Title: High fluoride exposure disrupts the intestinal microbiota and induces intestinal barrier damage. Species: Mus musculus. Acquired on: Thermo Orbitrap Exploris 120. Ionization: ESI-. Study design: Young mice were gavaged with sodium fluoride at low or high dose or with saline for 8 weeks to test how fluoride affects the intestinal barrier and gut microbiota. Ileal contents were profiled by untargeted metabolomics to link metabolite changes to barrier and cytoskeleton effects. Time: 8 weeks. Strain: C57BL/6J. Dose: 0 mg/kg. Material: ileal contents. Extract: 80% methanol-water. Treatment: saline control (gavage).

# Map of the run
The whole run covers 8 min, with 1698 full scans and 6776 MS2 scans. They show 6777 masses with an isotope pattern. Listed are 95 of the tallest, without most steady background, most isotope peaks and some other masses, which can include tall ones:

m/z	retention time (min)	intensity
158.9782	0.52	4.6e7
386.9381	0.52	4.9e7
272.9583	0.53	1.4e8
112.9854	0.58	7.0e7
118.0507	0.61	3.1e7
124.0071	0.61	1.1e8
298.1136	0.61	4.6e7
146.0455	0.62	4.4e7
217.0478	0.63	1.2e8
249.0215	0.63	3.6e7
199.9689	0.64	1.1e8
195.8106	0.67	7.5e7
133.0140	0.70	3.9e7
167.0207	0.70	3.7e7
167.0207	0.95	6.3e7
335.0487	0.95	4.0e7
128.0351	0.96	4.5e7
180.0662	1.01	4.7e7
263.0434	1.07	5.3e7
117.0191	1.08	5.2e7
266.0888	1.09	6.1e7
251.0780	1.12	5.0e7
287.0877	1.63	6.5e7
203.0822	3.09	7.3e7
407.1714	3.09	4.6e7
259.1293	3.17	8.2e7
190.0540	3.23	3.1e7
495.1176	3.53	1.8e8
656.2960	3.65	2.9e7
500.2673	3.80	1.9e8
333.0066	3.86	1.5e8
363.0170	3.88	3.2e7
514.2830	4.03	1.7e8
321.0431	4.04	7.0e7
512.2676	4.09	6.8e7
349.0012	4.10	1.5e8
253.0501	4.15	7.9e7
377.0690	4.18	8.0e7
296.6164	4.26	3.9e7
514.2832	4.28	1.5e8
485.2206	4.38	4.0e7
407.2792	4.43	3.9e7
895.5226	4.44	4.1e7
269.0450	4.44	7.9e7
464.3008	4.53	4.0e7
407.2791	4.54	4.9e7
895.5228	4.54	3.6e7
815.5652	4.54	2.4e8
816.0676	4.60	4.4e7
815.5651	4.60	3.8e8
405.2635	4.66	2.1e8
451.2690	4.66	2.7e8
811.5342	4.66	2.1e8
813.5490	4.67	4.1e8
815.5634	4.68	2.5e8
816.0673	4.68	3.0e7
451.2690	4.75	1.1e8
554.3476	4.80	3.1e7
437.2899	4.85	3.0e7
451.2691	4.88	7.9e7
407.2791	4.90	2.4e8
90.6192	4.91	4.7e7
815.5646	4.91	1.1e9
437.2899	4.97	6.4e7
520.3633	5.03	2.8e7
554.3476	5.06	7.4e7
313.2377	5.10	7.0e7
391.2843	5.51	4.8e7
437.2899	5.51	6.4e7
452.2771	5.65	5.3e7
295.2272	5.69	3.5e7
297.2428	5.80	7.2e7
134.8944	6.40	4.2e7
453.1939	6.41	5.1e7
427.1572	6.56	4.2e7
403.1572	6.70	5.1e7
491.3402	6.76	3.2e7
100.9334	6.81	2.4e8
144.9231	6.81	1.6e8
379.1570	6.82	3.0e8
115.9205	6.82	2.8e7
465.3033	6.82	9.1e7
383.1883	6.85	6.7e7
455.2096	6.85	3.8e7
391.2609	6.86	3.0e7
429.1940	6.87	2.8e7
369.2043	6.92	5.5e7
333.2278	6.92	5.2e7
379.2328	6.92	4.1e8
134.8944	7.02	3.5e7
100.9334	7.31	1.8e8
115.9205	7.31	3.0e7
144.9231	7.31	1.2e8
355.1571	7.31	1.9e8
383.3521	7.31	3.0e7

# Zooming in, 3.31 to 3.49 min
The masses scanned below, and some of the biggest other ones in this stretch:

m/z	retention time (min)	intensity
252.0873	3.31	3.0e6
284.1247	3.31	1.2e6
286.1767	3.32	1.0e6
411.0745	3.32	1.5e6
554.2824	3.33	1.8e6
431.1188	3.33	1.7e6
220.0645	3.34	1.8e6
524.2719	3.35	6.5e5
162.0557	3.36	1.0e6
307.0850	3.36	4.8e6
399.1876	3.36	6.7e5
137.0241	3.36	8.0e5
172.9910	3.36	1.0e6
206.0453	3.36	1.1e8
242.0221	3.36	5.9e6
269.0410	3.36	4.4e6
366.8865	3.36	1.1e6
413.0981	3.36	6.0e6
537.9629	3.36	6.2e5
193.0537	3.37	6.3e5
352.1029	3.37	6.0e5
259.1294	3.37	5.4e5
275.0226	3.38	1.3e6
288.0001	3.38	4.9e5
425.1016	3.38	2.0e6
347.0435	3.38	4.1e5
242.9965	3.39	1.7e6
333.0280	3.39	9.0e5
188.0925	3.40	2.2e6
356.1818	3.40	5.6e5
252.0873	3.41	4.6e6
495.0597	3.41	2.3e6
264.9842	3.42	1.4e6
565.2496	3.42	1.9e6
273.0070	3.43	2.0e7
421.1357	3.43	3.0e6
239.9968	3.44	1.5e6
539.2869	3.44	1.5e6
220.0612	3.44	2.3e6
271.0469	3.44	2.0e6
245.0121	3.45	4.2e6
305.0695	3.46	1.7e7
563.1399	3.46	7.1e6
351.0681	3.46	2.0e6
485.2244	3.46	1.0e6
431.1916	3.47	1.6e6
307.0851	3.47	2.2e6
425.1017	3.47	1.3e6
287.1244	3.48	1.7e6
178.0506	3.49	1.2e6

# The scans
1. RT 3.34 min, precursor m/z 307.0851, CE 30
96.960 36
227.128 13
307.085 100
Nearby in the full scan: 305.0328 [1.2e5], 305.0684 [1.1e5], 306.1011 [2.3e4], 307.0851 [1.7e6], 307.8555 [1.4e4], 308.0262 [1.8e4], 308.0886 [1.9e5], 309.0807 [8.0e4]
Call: Fragments: 227.128 C12H19O4-, 96.960 HO4S-. Ion C12H19O7S-, likely [M-H]- of C12H20O7S; structure open. (p = 1.00)

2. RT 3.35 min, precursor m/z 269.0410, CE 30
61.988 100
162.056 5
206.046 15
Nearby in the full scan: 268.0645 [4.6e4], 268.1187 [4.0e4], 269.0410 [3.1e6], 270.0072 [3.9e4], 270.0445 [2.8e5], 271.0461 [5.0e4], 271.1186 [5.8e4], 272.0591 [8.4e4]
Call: The ion is C10H9N2O7-. (p = 0.98)

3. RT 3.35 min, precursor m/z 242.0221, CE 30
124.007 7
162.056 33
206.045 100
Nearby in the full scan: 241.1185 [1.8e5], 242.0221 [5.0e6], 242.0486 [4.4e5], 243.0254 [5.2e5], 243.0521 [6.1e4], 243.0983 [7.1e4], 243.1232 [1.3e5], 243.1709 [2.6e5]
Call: Assigned product ions: 206.045 C10H8NO4-, 162.056 C9H8NO2-. The ion is C10H9ClNO4-. (p = 0.99)

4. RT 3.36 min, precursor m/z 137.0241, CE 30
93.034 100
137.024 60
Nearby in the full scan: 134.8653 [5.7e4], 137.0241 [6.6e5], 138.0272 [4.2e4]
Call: The ion is C7H5O3-. May be an in-source fragment. (p = 1.00)

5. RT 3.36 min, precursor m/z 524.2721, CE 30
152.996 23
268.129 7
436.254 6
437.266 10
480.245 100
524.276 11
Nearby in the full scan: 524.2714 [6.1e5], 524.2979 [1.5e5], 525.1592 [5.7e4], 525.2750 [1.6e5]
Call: Peaks explained: 480.245 C22H34N5O7-, 437.266 C23H37N2O6-, 268.129 C12H18N3O4-. Ion C24H38N5O8-, likely [M-H]- of C24H39N5O8; structure open. (p = 0.96)

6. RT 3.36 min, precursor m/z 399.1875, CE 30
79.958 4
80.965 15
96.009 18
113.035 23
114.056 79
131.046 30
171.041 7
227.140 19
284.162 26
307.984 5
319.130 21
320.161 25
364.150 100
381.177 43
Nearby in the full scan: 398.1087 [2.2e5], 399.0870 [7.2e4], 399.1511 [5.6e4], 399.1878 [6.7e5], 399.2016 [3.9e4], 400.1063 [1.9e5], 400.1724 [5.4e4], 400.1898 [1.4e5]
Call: Assigned ions: 381.177 C17H25N4O6-, 364.150 C17H22N3O6-, 320.161 C16H22N3O4-, 284.162 C13H22N3O4-, 131.046 C4H7N2O3-, 114.056 C5H8NO2-. Ion C17H27N4O7-, likely [M-H]- of C17H28N4O7; structure open. (p = 1.00).
Possible structures for C17H28N4O7 [M-H]- (probability): CCC(C)C(NC(=O)CNC(=O)C(N)CC(=O)O)C(=O)N1CCCC1C(=O)O (in silico) 9% | CC(C)CC(NC(=O)CNC(=O)C(N)CC(=O)O)C(=O)N1CCCC1C(=O)O (in silico) 7% | not listed 84%

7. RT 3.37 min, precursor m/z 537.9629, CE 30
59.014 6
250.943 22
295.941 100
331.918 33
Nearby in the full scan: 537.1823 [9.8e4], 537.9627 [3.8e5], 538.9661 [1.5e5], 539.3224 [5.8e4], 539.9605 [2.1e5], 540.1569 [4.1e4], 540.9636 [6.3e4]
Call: Reads as inorganic or metal-containing ion. (p = 0.80)

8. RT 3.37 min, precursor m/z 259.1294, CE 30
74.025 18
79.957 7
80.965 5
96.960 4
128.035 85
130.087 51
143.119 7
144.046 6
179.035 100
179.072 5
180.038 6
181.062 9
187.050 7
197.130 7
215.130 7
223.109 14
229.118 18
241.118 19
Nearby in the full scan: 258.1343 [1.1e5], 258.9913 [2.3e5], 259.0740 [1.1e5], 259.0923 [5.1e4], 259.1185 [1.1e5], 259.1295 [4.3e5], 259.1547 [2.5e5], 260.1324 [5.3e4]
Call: Precursor loses C5H7NO3 to 130.087. Peaks explained: 241.118 C11H17N2O4-, 229.118 C10H17N2O4-, 223.109 C11H15N2O3-, 130.087 C6H12NO2-, 128.035 C5H6NO3-, 74.025 C2H4NO2-. The ion is C11H19N2O5-. (p = 1.00) The spectrum may be mixed.

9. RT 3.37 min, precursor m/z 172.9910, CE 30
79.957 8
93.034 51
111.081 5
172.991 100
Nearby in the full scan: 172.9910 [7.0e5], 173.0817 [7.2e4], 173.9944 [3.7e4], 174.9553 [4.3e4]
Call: [M-H]- of C6H6O4S: Phenylsulfate, O=S(=O)(O)Oc1ccccc1. (p = 0.93).
Possible structures for C6H6O4S [M-H]- (probability): Phenylsulfate, O=S(=O)(O)Oc1ccccc1 93% | not listed 7%

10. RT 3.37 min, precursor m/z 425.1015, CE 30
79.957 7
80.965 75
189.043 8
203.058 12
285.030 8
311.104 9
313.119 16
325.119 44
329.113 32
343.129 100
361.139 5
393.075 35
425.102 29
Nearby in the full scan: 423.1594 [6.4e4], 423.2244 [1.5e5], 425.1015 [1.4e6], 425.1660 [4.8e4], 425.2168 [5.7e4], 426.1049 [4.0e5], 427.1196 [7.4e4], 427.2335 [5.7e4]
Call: Ion C18H21N2O8S-, likely [M-H]- of C18H22N2O8S; structure open. (p = 0.95)

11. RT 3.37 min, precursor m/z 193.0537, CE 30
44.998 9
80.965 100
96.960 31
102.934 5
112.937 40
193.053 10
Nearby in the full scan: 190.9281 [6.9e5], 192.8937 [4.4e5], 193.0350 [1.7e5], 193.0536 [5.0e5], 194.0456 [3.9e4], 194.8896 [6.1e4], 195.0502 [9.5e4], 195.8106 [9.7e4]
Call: Assigned ions: 96.960 HO4S-, 80.965 HO3S-, 44.998 CHO2-. Ion C7H13O4S-, likely [M-H]- of C7H14O4S; structure open. (p = 0.97).
Possible structures for C7H14O4S [M-H]- (probability): 3-oxoheptane-1-sulfonic acid, CCCCC(=O)CCS(=O)(=O)O 39% | CC(C)CC(=O)CCS(=O)(=O)O (in silico) 4% | 1-oxoheptane-1-sulfonic acid, CCCCCCC(=O)S(=O)(=O)O 3% | not listed 54%

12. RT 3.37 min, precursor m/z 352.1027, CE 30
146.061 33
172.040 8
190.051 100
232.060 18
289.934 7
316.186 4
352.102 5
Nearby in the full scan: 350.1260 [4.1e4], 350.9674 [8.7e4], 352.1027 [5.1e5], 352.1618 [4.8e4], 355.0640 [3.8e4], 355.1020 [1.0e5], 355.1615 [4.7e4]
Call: Assigned product ions: 232.060 C12H10NO4-, 190.051 C10H8NO3-, 146.061 C9H8NO-. Ion C16H18NO8-, likely [M-H]- of C16H19NO8; structure open. (p = 0.91)

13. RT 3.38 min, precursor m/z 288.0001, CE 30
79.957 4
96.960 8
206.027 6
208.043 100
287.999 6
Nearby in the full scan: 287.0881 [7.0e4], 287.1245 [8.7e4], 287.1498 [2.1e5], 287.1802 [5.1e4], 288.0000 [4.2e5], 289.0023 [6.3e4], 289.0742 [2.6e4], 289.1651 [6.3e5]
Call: Peaks explained: 208.043 C10H10NO2S-, 206.027 C10H8NO2S-, 96.960 HO4S-. Ion C10H10NO5S2-, likely [M-H]- of C10H11NO5S2; structure open. (p = 0.70)

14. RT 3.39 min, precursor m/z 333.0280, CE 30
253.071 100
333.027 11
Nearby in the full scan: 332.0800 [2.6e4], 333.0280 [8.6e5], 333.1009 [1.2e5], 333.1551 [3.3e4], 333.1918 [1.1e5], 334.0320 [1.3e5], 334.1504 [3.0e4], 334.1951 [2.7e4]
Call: Ion C12H13O9S-, likely [M-H]- of C12H14O9S; structure open. (p = 0.99).
Possible structures for C12H14O9S [M-H]- (probability): O=C(C=Cc1ccc(O)c(O)c1)OCC(CO)OS(=O)(=O)O (in silico) 7% | O=C(C=Cc1ccc(O)c(O)c1)OCC(O)COS(=O)(=O)O (in silico) 5% | not listed 88%

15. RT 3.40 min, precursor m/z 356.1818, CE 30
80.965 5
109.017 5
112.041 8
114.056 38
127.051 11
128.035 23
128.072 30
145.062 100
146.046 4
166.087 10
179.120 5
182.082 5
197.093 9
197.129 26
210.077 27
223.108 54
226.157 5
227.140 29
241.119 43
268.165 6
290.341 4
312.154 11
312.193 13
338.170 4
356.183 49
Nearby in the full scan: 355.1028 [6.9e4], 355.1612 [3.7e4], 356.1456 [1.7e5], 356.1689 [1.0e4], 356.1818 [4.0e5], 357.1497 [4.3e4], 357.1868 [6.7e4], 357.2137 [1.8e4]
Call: Assigned product ions: 241.119 C11H17N2O4-, 223.108 C11H15N2O3-, 145.062 C5H9N2O3-, 114.056 C5H8NO2-. Ion C16H26N3O6-, likely [M-H]- of C16H27N3O6; structure open. (p = 0.99).
Possible structures for C16H27N3O6 [M-H]- (probability): Glu-Leu-Pro, CC(C)CC(NC(=O)C(N)CCC(=O)O)C(=O)N1CCCC1C(=O)O 9% | Glu-Ile-Pro, CCC(C)C(NC(=O)C(N)CCC(=O)O)C(=O)N1CCCC1C(=O)O 6% | not listed 85%

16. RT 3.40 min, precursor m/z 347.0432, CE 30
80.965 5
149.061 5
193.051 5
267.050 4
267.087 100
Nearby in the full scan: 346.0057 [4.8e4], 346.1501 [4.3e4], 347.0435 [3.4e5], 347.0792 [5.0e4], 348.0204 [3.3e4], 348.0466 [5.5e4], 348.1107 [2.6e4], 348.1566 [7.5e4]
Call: Peaks explained: 267.087 C13H15O6-, 193.051 C10H9O4-, 80.965 HO3S-. Ion C13H15O9S-, likely [M-H]- of C13H16O9S; structure open. (p = 0.98)

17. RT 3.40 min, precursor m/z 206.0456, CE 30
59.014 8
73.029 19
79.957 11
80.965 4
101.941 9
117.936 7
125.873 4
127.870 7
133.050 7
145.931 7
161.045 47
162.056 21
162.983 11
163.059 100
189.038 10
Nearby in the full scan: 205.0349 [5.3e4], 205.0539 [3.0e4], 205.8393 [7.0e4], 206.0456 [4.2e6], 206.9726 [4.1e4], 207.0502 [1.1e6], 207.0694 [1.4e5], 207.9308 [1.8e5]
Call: Elutes with scan 3, and the two masses fit one molecule, C10H9NO4, as [M+Cl]- there and [M-H]- here. The ion is then C10H8NO4-.

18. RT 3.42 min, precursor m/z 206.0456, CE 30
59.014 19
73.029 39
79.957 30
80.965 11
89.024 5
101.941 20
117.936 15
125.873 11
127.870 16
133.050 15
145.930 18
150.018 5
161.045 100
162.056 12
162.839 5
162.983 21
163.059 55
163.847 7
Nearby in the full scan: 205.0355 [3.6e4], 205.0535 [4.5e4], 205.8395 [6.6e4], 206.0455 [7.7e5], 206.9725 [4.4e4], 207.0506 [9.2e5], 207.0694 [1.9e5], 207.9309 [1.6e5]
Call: Elutes with scan 3, and together they fit one molecule, C10H9NO4, as [M+Cl]- there and [M-H]- here. Going by this scan only: Precursor loses CO2 to 162.056. No formula scored well. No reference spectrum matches.

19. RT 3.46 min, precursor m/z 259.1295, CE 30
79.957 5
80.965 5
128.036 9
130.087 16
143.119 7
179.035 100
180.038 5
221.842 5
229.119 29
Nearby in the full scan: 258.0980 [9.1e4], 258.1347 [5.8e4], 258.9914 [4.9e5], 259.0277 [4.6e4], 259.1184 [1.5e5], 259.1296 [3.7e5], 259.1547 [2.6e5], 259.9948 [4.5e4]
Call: The ion is C11H19N2O5-. A better scan would help confirm this. Some main peaks are unassigned, so the spectrum may be mixed. The spectrum may be mixed.

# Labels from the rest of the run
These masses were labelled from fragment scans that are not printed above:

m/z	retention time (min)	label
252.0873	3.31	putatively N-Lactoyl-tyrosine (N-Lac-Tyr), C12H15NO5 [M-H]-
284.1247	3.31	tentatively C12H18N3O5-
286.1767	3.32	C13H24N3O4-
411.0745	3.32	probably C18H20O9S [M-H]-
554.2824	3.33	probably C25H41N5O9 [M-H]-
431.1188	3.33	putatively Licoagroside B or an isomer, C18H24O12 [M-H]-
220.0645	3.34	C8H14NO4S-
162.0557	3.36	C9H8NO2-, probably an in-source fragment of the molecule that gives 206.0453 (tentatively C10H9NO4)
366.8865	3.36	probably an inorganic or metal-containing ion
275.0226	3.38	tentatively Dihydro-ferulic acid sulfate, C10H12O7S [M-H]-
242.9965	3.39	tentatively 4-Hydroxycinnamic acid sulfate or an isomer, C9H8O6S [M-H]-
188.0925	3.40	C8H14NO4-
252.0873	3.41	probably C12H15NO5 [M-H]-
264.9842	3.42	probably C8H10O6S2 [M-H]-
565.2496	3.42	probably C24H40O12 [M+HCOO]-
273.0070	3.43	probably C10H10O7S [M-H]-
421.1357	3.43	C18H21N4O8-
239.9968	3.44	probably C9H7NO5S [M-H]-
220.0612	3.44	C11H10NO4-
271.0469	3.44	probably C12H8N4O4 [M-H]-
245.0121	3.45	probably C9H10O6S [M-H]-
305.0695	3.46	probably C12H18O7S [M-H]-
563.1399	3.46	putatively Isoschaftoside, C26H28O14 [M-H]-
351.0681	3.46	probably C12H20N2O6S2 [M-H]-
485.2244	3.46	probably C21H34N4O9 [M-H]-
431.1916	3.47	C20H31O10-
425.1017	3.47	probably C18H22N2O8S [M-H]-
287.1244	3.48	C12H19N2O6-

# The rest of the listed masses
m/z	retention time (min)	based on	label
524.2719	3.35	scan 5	probably C24H39N5O8 [M-H]-
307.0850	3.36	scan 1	probably C12H20O7S [M-H]-
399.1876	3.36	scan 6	probably C17H28N4O7 [M-H]-
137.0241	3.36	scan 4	C7H5O3-
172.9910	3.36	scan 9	Phenylsulfate, C6H6O4S [M-H]-
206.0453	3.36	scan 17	tentatively C10H8NO4- (the spectrum may be mixed), which with 242.0221, 269.0410, 413.0981 and 162.0557 fits [M-H]- of C10H9NO4
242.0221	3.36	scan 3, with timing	probably [M+Cl]- of the molecule that gives 206.0453 (tentatively C10H9NO4)
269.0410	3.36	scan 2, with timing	probably [M+NO3]- of the molecule that gives 206.0453 (tentatively C10H9NO4)
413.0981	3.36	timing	probably [2M-H]- of the molecule that gives 206.0453 (tentatively C10H9NO4)
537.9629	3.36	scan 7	probably an inorganic or metal-containing ion
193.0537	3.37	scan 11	probably C7H14O4S [M-H]-
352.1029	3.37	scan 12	probably C16H19NO8 [M-H]-
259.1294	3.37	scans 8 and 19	C11H19N2O5- (the spectrum may be mixed)
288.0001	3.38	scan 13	probably C10H11NO5S2 [M-H]-
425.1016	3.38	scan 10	probably C18H22N2O8S [M-H]-
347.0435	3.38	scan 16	probably C13H16O9S [M-H]-
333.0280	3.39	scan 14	probably C12H14O9S [M-H]-
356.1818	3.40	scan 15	probably C16H27N3O6 [M-H]-
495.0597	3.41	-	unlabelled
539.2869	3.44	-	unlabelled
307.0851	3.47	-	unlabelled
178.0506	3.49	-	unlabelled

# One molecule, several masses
- At 3.36 min, 5 masses probably come from one molecule, C10H9NO4: 206.0453 [M-H]-, 242.0221 [M+Cl]-, 269.0410 [M+NO3]-, 413.0981 [2M-H]- and 162.0557 fragment.